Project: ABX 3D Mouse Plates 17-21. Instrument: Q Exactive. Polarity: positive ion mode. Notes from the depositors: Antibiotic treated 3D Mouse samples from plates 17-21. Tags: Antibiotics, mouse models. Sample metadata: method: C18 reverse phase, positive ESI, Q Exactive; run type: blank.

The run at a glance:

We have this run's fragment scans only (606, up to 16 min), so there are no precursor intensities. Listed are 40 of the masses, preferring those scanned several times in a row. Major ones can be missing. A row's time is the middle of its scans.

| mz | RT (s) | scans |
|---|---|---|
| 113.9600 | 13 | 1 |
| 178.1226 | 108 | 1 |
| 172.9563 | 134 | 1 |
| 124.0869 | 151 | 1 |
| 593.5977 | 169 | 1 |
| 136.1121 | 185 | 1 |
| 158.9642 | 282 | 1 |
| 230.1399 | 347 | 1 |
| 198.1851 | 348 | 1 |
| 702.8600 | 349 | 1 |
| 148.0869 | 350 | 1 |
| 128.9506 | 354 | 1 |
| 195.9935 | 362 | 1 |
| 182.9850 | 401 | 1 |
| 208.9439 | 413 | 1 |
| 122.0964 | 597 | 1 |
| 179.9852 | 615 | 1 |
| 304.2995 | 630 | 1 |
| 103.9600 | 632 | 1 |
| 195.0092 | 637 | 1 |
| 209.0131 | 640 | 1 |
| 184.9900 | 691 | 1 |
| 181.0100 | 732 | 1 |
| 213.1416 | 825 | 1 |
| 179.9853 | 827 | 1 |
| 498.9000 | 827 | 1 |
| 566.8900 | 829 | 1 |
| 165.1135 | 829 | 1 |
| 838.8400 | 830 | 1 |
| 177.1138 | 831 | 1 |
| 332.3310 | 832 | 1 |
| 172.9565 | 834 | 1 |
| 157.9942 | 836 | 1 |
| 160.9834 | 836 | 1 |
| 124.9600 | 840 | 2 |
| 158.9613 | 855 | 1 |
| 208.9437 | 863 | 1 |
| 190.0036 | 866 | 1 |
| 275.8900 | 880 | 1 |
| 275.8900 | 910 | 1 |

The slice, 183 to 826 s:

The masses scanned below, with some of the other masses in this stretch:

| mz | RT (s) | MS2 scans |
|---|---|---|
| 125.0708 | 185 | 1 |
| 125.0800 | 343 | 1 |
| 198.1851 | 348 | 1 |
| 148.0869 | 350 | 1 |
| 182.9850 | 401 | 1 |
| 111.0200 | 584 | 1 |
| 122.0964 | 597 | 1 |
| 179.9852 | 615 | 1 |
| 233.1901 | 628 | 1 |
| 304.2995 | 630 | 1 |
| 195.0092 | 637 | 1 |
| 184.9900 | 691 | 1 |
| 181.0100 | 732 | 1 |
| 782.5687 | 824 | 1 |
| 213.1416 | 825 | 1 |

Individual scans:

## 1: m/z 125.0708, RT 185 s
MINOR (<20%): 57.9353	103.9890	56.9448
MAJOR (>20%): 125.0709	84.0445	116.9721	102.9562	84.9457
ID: The ion is C6H9N2O+.

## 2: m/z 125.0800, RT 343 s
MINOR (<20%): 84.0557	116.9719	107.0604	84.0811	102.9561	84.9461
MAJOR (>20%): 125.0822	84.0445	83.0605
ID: Likely formula C5H8N4 ([M+H]+, ion C5H9N4+).

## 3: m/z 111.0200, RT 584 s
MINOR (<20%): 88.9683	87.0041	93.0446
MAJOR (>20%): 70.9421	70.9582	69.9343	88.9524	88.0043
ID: Reads as inorganic or metal-containing ion.

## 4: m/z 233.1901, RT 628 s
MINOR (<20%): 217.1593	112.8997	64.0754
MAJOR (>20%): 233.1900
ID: Likely formula C16H24O ([M+H]+, ion C16H25O+).
Annotated peaks:
- 233.1900 C16H25O+ precursor
- 217.1593 C15H21O+ (CH4 lost)
Structure candidates for C16H24O [M+H]+, most likely first:
- 1-(2,6,6-Trimethyl-2-cyclohexen-1-yl)-1,6-heptadien-3-one, C=CCCC(=O)C=CC1C(C)=CCCC1(C)C: 28%
- none of these: 72%

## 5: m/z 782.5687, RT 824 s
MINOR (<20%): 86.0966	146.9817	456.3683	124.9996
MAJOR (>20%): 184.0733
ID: Best ion formula, uncertain: C42H82NNaO8P+. Likely class: Glycerophospholipids. A better scan would help confirm this.
Annotated peaks:
- 456.3683 C26H50NO5+
- 146.9817 C2H5NaO4P+
- 86.0966 C5H12N+

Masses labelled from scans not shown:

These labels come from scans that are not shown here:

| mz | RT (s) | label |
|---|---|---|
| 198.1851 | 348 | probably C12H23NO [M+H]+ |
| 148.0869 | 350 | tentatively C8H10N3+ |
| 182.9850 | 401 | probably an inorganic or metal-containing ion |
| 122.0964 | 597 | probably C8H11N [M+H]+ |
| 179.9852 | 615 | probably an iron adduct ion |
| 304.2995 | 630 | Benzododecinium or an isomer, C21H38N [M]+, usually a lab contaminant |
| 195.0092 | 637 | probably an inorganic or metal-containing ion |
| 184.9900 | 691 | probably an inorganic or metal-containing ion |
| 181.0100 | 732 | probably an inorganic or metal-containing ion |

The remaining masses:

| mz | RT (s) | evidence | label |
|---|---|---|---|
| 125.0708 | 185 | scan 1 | probably C6H9N2O+ |
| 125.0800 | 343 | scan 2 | probably C5H8N4 [M+H]+ |
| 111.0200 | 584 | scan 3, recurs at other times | probably an inorganic or metal-containing ion (perhaps background, or a peak's tail) |
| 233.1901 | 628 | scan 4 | probably C16H24O [M+H]+ |
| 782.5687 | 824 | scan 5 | tentatively C42H82NNaO8P+ |
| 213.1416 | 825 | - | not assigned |